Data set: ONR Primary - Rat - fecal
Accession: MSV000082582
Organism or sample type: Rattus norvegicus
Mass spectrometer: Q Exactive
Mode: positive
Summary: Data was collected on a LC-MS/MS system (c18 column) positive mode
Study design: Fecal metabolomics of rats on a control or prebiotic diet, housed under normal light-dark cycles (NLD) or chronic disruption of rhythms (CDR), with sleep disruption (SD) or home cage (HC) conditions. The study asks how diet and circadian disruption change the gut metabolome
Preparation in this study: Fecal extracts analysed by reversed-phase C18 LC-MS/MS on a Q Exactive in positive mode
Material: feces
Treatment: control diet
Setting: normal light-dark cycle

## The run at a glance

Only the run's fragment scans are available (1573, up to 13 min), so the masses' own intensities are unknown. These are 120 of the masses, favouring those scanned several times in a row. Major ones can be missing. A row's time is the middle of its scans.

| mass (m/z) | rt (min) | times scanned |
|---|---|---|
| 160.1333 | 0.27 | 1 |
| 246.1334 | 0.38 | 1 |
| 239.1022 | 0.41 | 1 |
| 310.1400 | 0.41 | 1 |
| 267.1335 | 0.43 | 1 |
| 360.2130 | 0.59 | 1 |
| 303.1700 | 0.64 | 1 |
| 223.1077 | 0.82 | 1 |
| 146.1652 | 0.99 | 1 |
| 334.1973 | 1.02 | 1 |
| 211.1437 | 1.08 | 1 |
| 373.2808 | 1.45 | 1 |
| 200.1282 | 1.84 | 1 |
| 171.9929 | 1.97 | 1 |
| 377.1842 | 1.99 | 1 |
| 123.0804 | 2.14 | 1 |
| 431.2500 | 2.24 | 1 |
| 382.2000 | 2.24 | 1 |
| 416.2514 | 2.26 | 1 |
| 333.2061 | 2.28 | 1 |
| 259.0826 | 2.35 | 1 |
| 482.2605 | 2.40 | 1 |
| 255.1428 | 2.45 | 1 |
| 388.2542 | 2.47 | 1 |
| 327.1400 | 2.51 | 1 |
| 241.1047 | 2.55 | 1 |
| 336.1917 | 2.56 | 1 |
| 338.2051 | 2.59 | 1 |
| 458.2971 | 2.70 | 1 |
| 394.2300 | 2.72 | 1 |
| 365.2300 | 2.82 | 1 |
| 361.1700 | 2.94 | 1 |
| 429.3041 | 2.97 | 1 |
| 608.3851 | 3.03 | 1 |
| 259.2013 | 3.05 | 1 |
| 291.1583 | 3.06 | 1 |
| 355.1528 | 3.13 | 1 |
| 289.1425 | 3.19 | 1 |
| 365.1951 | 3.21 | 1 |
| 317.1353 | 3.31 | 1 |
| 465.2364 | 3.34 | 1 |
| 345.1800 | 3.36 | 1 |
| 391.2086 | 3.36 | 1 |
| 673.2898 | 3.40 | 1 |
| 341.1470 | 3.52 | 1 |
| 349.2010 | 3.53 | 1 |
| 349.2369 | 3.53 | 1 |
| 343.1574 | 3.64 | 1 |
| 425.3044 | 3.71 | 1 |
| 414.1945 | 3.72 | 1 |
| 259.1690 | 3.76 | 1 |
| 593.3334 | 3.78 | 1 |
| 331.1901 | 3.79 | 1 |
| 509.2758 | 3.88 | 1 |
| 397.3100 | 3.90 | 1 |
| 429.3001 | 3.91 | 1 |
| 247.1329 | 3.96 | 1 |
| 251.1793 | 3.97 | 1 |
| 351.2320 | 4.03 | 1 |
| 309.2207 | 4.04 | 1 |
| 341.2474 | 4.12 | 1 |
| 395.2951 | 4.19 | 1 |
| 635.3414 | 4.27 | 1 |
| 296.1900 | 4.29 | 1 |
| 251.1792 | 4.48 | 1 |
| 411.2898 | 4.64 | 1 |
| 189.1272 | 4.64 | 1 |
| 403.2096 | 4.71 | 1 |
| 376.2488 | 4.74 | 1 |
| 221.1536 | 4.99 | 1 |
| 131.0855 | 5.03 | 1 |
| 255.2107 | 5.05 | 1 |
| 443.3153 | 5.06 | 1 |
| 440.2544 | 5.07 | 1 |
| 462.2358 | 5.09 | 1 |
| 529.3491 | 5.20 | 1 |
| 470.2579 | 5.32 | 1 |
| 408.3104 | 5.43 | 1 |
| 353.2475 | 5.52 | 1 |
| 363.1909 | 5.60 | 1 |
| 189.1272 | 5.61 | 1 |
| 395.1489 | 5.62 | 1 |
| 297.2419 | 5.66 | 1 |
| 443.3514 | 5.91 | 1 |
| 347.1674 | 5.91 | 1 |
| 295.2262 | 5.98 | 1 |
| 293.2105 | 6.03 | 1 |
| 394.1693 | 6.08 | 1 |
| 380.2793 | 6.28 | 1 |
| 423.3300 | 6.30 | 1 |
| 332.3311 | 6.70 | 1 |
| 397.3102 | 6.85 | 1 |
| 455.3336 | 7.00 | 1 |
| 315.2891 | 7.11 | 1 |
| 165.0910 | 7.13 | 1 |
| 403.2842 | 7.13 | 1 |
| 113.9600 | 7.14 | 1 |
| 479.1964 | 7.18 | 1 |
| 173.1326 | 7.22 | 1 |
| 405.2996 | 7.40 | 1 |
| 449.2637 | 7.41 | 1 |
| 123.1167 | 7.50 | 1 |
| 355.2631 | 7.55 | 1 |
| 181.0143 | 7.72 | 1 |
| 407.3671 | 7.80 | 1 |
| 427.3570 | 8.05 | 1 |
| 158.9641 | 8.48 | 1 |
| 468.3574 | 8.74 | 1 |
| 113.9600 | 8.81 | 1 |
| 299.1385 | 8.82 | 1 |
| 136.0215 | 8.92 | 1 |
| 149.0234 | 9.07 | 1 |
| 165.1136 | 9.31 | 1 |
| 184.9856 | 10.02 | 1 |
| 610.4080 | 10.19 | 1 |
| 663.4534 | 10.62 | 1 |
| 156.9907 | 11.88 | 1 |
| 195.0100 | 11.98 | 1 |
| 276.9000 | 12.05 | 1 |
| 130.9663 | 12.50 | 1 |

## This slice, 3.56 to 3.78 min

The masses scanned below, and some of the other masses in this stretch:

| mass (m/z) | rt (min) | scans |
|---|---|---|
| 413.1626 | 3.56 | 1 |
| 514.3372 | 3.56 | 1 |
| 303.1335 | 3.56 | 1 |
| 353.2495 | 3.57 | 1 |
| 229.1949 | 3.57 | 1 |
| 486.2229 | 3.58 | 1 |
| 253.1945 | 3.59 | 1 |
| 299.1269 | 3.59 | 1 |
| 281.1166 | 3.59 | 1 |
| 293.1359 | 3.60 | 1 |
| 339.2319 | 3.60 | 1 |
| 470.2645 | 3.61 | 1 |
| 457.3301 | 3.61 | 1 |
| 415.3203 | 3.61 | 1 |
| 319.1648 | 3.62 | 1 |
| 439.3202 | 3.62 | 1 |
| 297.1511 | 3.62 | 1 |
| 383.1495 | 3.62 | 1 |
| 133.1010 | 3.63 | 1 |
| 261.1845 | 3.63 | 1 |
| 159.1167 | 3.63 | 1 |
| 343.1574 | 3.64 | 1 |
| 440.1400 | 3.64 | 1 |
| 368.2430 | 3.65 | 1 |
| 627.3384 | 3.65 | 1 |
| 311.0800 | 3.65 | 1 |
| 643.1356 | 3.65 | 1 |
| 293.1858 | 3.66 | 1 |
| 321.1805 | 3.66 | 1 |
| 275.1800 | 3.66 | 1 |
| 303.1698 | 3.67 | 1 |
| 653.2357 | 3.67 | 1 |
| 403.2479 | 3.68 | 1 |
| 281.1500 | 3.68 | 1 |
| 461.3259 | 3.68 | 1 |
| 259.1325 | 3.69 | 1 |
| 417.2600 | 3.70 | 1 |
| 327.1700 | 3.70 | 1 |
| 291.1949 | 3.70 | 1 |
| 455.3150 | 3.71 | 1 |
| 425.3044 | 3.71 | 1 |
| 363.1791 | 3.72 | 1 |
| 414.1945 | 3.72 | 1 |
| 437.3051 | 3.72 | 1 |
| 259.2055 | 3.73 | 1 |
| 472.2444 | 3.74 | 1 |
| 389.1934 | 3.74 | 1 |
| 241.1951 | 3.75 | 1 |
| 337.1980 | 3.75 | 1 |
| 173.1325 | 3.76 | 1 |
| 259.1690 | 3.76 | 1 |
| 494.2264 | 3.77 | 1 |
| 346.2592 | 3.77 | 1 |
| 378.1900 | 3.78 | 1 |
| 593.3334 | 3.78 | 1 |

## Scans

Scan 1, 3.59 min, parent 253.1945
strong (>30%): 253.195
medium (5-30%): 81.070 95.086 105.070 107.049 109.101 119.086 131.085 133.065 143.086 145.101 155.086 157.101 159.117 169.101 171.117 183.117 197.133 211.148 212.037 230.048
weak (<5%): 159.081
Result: The ion is C19H25+.
Assigned peaks: 81.070: C6H9+; 95.086: C7H11+; 105.070: C8H9+; 109.101: C8H13+; 119.086: C9H11+; 131.085: C10H11+; 143.086: C11H11+; 145.101: C11H13+; 155.086: C12H11+ loss of C7H14; 157.101: C12H13+ loss of C7H12; 159.117: C12H15+ loss of C7H10; 169.101: C13H13+ loss of C6H12; 171.117: C13H15+ loss of C6H10; 183.117: C14H15+ loss of C5H10; 197.133: C15H17+ loss of C4H8; 211.148: C16H19+ loss of C3H6; 253.195: C19H25+ (precursor)

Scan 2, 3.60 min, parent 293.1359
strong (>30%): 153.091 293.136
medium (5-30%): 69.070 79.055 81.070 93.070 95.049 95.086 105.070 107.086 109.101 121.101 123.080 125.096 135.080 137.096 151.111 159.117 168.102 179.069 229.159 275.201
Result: Fragments with one fitting formula: 168.102 C9H14NO2+, 137.096 C9H13O+, 125.096 C8H13O+, 123.080 C8H11O+, 121.101 C9H13+, 109.101 C8H13+, 107.086 C8H11+, 105.070 C8H9+, 95.086 C7H11+, 95.049 C6H7O+, 93.070 C7H9+, 81.070 C6H9+, 79.055 C6H7+, 69.070 C5H9+. Formula: undetermined. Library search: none.

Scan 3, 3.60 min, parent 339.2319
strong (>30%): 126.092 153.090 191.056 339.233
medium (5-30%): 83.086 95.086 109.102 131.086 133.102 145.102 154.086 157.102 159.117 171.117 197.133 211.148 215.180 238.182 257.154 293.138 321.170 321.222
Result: Ion formula probably C23H31O2+.
Assigned peaks: 83.086: C6H11+; 95.086: C7H11+; 109.102: C8H13+; 131.086: C10H11+; 133.102: C10H13+; 145.102: C11H13+; 153.090: C9H13O2+; 157.102: C12H13+; 159.117: C12H15+; 171.117: C13H15+; 197.133: C15H17+; 211.148: C16H19+; 215.180: C16H23+; 257.154: C17H21O2+ loss of C6H10; 321.222: C23H29O+ loss of H2O; 339.233: C23H31O2+ (precursor)
Candidates, with the chance of each: Rostafuroxin, CC12CCC(O)CC1CCC1C2CCC2(C)C(O)(c3ccoc3)CCC12O as [M+H-2H2O]+, p=10%; CC12CCC(O)CC1=CCC1C2CCC2(C)C(c3ccoc3)=CCC12 as [M+H]+, p=10%; CC12CCC(=O)C=C1C=CC1C2CCC2(C)C1CCC21CCC(=O)C1 as [M+H]+, p=6%; none of these, p=74%

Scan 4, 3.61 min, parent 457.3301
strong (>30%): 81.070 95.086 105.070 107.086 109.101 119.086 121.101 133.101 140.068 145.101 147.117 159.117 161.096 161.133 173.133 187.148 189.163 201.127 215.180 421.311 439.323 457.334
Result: The ion is C29H45O4+.
Assigned peaks: 81.070: C6H9+; 95.086: C7H11+; 105.070: C8H9+; 107.086: C8H11+; 109.101: C8H13+; 119.086: C9H11+; 121.101: C9H13+; 133.101: C10H13+; 145.101: C11H13+; 147.117: C11H15+; 159.117: C12H15+; 161.096: C11H13O+; 161.133: C12H17+; 173.133: C13H17+; 187.148: C14H19+; 189.163: C14H21+; 201.127: C14H17O+; 215.180: C16H23+; 421.311: C29H41O2+ loss of 2 H2O; 457.334: C29H45O4+ (precursor)

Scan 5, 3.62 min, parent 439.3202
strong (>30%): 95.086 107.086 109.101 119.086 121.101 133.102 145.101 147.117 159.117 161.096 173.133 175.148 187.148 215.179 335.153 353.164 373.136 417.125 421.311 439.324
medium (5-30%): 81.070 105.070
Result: Ion formula probably C29H43O3+.
Assigned peaks: 81.070: C6H9+; 95.086: C7H11+; 105.070: C8H9+; 107.086: C8H11+; 109.101: C8H13+; 119.086: C9H11+; 121.101: C9H13+; 133.102: C10H13+; 145.101: C11H13+; 147.117: C11H15+; 159.117: C12H15+; 161.096: C11H13O+; 173.133: C13H17+; 175.148: C13H19+; 187.148: C14H19+; 215.179: C16H23+; 421.311: C29H41O2+ loss of H2O; 439.324: C29H43O3+ (precursor)

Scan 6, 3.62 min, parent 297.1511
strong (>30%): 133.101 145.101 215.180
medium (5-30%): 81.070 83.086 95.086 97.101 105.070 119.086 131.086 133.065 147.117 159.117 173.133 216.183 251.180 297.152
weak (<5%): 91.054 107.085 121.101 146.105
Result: Ranked ion formulas (unconfirmed): C16H25O3S+ 0.51. Assuming C16H25O3S+: peaks explained: 215.180 C16H23+, 173.133 C13H17+, 159.117 C12H15+, 147.117 C11H15+, 145.101 C11H13+, 133.101 C10H13+, 133.065 C9H9O+, 131.086 C10H11+, 119.086 C9H11+, 105.070 C8H9+, 97.101 C7H13+, 95.086 C7H11+, 83.086 C6H11+, 81.070 C6H9+. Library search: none.

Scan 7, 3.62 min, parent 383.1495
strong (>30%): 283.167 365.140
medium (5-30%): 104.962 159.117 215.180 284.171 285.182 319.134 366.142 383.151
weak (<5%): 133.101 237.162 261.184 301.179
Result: Ion formula probably C17H28NaO6S+.
Assigned peaks: 104.962: H2NaO3S+; 133.101: C10H13+; 159.117: C12H15+; 215.180: C16H23+; 285.182: C17H26NaO2+ loss of H2O4S; 319.134: C16H24NaO3S+ loss of CH2O2 + H2O; 365.140: C17H26NaO5S+ loss of H2O; 383.151: C17H28NaO6S+ (precursor)

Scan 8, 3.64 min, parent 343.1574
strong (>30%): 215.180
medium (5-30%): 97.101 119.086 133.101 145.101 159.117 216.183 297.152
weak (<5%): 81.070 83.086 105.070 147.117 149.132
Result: Ion C17H27O5S+, likely [M+H]+ of C17H26O5S; structure open. Another ion of the same compound would help confirm this.
Assigned peaks: 81.070: C6H9+; 97.101: C7H13+; 119.086: C9H11+; 133.101: C10H13+; 145.101: C11H13+; 159.117: C12H15+; 215.180: C16H23+; 297.152: C16H25O3S+ loss of CH2O2

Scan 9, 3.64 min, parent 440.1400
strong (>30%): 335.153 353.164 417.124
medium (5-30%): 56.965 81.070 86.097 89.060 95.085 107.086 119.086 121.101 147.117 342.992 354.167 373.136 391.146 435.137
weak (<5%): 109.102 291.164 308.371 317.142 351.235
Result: Fragments with one fitting formula: 147.117 C11H15+, 121.101 C9H13+, 119.086 C9H11+, 107.086 C8H11+, 95.085 C7H11+, 89.060 C4H9O2+, 86.097 C5H12N+, 81.070 C6H9+. Formula: undetermined. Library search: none.

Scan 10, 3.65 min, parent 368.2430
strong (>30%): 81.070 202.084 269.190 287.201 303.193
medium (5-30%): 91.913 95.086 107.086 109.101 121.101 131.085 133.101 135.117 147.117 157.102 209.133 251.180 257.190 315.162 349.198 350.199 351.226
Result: Ion formula probably C20H34NO5+.
Assigned peaks: 81.070: C6H9+; 95.086: C7H11+; 107.086: C8H11+; 109.101: C8H13+; 121.101: C9H13+; 131.085: C10H11+; 133.101: C10H13+; 135.117: C10H15+; 147.117: C11H15+; 157.102: C12H13+; 251.180: C19H23+; 257.190: C18H25O+; 269.190: C19H25O+; 287.201: C19H27O2+
Candidates for C20H30O5 [M+NH4]+, with the chance of each: CC1C(=O)C23CC(O)C4C(C)(C(=O)O)CCCC4(C)C2(O)CCC1C3, p=7%; CC1C(=O)C23CCC4C(C)(C(=O)O)CCCC4(C)C2(O)CC(O)C1C3, p=5%; CC12CCC3C(C)(CO)C(O)CCC3(C)C1CC(C1=CCOC1=O)O2, p=3%; none of these, p=85%

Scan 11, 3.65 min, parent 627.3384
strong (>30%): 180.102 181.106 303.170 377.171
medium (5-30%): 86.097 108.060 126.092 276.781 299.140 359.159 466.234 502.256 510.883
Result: Ion C33H47N4O8+, likely [M+H]+ of C33H46N4O8; structure open. Class: Tetrapyrroles and derivatives.
Assigned peaks: 86.097: C5H12N+; 126.092: C7H12NO+; 180.102: C10H14NO2+; 299.140: C17H19N2O3+; 303.170: C17H23N2O3+; 359.159: C19H23N2O5+; 377.171: C19H25N2O6+; 466.234: C26H32N3O5+; 502.256: C26H36N3O7+

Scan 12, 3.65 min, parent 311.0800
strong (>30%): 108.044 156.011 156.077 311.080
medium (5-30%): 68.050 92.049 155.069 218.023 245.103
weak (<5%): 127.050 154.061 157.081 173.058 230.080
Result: C12H14N4O4S, seen as [M+H]+. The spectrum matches Sulfadimethoxine, c1cc(N)ccc1S(=O)(=O)Nc1cc(OC)nc(OC)n1 (MSI level 2). The isomer Sulfadoxine (COc1ncnc(NS(=O)(=O)c2ccc(N)cc2)c1OC) fits about as well.
Assigned peaks: 92.049: C6H6N+; 108.044: C6H6NO+; 127.050: C5H7N2O2+; 154.061: C6H8N3O2+; 156.011: C6H6NO2S+; 156.077: C6H10N3O2+; 218.023: C6H8N3O4S+ loss of C6H7N; 245.103: C12H13N4O2+ loss of H2O2S; 311.080: C12H15N4O4S+ (precursor)

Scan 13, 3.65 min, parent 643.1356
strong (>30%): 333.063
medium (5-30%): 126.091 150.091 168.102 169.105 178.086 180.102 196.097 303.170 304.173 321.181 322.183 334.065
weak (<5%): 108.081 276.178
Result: Comes out with scan 12, and the two masses fit one molecule, C12H14N4O4S, as [M+H]+ there and [2M+Na]+ here. [2M+Na]+ of C12H14N4O4S, probably Sulfadimethoxine, COc1cc(NS(=O)(=O)c2ccc(N)cc2)nc(OC)n1. Another ion of the same compound would help confirm this.
Assigned peaks: 108.081: C7H10N+; 126.091: C7H12NO+; 150.091: C9H12NO+; 196.097: C10H14NO3+

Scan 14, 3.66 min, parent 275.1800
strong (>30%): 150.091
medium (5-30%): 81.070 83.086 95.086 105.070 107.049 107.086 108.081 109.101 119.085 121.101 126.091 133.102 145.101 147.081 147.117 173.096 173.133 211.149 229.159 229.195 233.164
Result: Fragments with one fitting formula: 145.101 C11H13+, 126.091 C7H12NO+, 119.085 C9H11+, 109.101 C8H13+, 105.070 C8H9+, 95.086 C7H11+, 83.086 C6H11+, 81.070 C6H9+. Formula: undetermined. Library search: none.

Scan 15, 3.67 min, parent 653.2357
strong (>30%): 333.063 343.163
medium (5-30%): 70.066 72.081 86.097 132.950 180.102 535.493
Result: Fragments with one fitting formula: 86.097 C5H12N+, 72.081 C4H10N+, 70.066 C4H8N+. Formula: undetermined. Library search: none.

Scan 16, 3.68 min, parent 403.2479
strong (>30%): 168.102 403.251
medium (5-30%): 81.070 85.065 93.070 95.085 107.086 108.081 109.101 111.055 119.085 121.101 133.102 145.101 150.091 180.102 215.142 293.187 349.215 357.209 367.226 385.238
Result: The ion is C24H35O5+. This scan alone may not settle the call.

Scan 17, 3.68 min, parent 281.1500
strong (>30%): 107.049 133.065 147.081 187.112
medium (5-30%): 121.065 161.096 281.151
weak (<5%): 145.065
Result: Fragments with one fitting formula: 121.065 C8H9O+, 107.049 C7H7O+. Ranked ion formulas (unconfirmed): C14H21N2O4+ 0.27. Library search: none.

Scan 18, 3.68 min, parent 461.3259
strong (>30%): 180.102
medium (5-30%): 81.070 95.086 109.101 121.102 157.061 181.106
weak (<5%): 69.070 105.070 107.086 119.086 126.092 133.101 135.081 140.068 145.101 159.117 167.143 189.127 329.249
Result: Ion formula probably C28H45O5+. This scan alone may not settle the call. Some main peaks are unassigned, so the spectrum may be mixed.

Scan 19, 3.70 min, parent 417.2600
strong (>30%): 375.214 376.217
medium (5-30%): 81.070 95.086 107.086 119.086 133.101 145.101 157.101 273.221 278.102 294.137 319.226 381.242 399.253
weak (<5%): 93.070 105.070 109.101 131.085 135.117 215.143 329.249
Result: Precursor loses C3H6 to 375.214. Fragments with one fitting formula: 157.101 C12H13+, 145.101 C11H13+, 133.101 C10H13+, 119.086 C9H11+, 107.086 C8H11+, 95.086 C7H11+, 81.070 C6H9+. Formula: undetermined. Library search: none.

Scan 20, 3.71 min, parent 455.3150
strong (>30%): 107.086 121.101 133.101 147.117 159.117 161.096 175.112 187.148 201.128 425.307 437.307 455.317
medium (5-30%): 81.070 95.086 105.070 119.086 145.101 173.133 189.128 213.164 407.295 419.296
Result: The ion is C29H43O4+.
Assigned peaks: 81.070: C6H9+; 95.086: C7H11+; 105.070: C8H9+; 107.086: C8H11+; 119.086: C9H11+; 121.101: C9H13+; 133.101: C10H13+; 145.101: C11H13+; 147.117: C11H15+; 159.117: C12H15+; 161.096: C11H13O+; 173.133: C13H17+; 175.112: C12H15O+; 187.148: C14H19+; 189.128: C13H17O+; 201.128: C14H17O+; 213.164: C16H21+; 407.295: C28H39O2+ loss of CH4O2; 419.296: C29H39O2+ loss of 2 H2O; 425.307: C28H41O3+ loss of CH2O; 437.307: C29H41O3+ loss of H2O; 455.317: C29H43O4+ (precursor)

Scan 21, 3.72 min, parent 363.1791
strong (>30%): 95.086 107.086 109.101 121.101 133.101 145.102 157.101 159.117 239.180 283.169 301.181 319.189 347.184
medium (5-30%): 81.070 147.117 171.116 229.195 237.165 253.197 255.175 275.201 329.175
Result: Ion C20H27O6+, likely [M+H]+ of C20H26O6; structure open.
Assigned peaks: 81.070: C6H9+; 95.086: C7H11+; 107.086: C8H11+; 109.101: C8H13+; 121.101: C9H13+; 133.101: C10H13+; 145.102: C11H13+; 147.117: C11H15+; 157.101: C12H13+; 159.117: C12H15+; 171.116: C13H15+; 229.195: C17H25+; 237.165: C18H21+; 239.180: C18H23+; 255.175: C18H23O+; 275.201: C18H27O2+ loss of C2O4; 283.169: C19H23O2+ loss of CH4O4; 301.181: C19H25O3+ loss of CH2O3

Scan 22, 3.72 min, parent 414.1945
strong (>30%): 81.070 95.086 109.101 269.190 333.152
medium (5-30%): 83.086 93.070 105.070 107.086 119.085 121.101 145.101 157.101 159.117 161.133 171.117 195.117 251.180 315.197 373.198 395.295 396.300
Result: Ion C20H32NO6S+, likely [M+NH4]+ of C20H28O6S; structure open. This scan alone may not settle the call.
Assigned peaks: 81.070: C6H9+; 83.086: C6H11+; 93.070: C7H9+; 95.086: C7H11+; 105.070: C8H9+; 107.086: C8H11+; 109.101: C8H13+; 119.085: C9H11+; 121.101: C9H13+; 145.101: C11H13+; 157.101: C12H13+; 159.117: C12H15+; 161.133: C12H17+; 171.117: C13H15+; 195.117: C15H15+; 251.180: C19H23+; 269.190: C19H25O+; 315.197: C20H27O3+; 333.152: C19H25O3S+

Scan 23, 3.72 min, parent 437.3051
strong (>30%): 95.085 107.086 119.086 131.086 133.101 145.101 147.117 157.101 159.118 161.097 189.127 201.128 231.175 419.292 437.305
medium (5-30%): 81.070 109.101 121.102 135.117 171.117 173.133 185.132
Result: The ion is C29H41O3+. Another ion of the same compound would help confirm this.
Assigned peaks: 81.070: C6H9+; 95.085: C7H11+; 107.086: C8H11+; 109.101: C8H13+; 119.086: C9H11+; 121.102: C9H13+; 131.086: C10H11+; 133.101: C10H13+; 135.117: C10H15+; 145.101: C11H13+; 147.117: C11H15+; 157.101: C12H13+; 159.118: C12H15+; 161.097: C11H13O+; 171.117: C13H15+; 173.133: C13H17+; 185.132: C14H17+; 189.127: C13H17O+; 201.128: C14H17O+; 231.175: C16H23O+; 437.305: C29H41O3+ (precursor)

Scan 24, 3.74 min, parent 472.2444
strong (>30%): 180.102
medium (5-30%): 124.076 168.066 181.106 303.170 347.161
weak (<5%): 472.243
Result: Ion formula probably C25H34N3O6+. This scan alone may not settle the call.
Assigned peaks: 124.076: C7H10NO+; 168.066: C8H10NO3+; 180.102: C10H14NO2+; 303.170: C17H23N2O3+; 347.161: C18H23N2O5+; 472.243: C25H34N3O6+ (precursor)

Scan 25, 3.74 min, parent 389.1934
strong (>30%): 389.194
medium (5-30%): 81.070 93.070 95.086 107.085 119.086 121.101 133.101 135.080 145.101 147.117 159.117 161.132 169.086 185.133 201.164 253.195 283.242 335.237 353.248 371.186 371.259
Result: Ion C20H30NaO6+, likely [M+Na]+ of C20H30O6; structure open.
Assigned peaks: 81.070: C6H9+; 93.070: C7H9+; 95.086: C7H11+; 107.085: C8H11+; 119.086: C9H11+; 121.101: C9H13+; 133.101: C10H13+; 135.080: C9H11O+; 145.101: C11H13+; 147.117: C11H15+; 159.117: C12H15+; 161.132: C12H17+; 169.086: C9H13O3+; 185.133: C14H17+; 201.164: C15H21+; 253.195: C19H25+; 389.194: C20H30NaO6+ (precursor)

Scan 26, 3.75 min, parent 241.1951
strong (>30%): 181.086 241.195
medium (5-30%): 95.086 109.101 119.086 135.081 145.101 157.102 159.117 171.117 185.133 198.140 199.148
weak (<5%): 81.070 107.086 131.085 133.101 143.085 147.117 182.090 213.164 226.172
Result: Ion formula probably C18H25+.

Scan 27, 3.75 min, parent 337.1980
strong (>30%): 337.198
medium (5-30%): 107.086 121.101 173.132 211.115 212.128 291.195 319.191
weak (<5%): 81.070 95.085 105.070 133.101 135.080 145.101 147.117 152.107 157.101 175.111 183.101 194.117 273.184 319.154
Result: Fragments with one fitting formula: 173.132 C13H17+, 157.101 C12H13+, 152.107 C9H14NO+, 147.117 C11H15+, 145.101 C11H13+, 135.080 C9H11O+, 133.101 C10H13+, 121.101 C9H13+, 107.086 C8H11+, 105.070 C8H9+, 95.085 C7H11+, 81.070 C6H9+. Formula: undetermined. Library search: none.

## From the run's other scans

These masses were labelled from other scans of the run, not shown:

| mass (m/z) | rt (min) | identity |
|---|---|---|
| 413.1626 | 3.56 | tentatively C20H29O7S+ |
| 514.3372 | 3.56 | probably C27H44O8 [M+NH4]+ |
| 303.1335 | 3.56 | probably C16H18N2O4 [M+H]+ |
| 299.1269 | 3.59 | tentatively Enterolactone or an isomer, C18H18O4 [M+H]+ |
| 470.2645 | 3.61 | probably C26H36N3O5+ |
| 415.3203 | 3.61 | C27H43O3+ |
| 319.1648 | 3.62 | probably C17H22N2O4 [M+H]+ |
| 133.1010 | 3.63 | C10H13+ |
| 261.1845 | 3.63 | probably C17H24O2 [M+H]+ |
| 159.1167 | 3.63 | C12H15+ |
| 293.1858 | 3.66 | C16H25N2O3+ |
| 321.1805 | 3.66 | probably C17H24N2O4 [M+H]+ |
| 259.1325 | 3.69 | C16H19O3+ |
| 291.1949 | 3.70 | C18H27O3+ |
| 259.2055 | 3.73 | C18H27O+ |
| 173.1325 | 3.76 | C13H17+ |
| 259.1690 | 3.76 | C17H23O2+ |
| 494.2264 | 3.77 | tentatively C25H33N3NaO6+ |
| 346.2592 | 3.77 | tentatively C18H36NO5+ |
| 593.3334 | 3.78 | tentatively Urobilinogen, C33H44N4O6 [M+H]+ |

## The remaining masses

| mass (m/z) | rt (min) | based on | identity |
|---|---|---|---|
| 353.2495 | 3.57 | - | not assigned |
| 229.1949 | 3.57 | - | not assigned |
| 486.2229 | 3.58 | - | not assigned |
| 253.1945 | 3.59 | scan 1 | C19H25+ |
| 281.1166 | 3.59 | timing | probably [M+H-H2O]+ of the molecule that gives 299.1269 (tentatively Enterolactone or an isomer) |
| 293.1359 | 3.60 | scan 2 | not assigned |
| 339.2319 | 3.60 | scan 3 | tentatively C23H31O2+ |
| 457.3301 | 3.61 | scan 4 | C29H45O4+ |
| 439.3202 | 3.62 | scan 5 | tentatively C29H43O3+ |
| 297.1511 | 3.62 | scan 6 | not assigned |
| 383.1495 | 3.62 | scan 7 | tentatively C17H28NaO6S+ |
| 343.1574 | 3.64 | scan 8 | probably C17H26O5S [M+H]+ |
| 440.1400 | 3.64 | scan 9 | not assigned |
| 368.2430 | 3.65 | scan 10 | tentatively C20H34NO5+ |
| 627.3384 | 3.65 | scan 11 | probably C33H46N4O8 [M+H]+ |
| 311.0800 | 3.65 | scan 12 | putatively Sulfadimethoxine or an isomer, C12H14N4O4S [M+H]+, often an added standard |
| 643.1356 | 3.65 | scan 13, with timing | probably [2M+Na]+ of the molecule that gives 311.0800 (putatively Sulfadimethoxine or an isomer), often an added standard |
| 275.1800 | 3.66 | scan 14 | not assigned |
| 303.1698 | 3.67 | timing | probably [M+H-H2O]+ of the molecule that gives 321.1805 (C17H24N2O4) |
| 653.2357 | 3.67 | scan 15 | not assigned |
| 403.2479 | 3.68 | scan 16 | probably C24H35O5+ |
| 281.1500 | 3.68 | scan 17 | not assigned |
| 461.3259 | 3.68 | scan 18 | tentatively C28H45O5+ (the spectrum may be mixed) |
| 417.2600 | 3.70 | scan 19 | not assigned |
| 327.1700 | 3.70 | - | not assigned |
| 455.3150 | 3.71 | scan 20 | C29H43O4+ |
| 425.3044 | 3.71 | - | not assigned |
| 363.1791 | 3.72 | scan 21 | probably C20H26O6 [M+H]+ |
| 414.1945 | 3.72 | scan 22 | probably C20H28O6S [M+NH4]+ |
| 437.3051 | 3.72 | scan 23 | probably C29H41O3+ |
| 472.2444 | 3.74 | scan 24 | tentatively C25H34N3O6+ |
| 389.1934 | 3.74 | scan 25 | probably C20H30O6 [M+Na]+ |
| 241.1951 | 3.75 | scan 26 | tentatively C18H25+ |
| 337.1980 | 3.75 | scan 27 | not assigned |
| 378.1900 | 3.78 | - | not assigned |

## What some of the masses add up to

- At 3.59 min, 2 masses probably come from one molecule, tentatively Enterolactone or an isomer (C18H18O4): 299.1269 [M+H]+ and 281.1166 [M+H-H2O]+.
- At 3.65 min, 2 masses probably come from one molecule, putatively Sulfadimethoxine or an isomer (C12H14N4O4S), often an added standard: 311.0800 [M+H]+ and 643.1356 [2M+Na]+.
- At 3.66 min, 2 masses probably come from one molecule, C17H24N2O4: 321.1805 [M+H]+ and 303.1698 [M+H-H2O]+.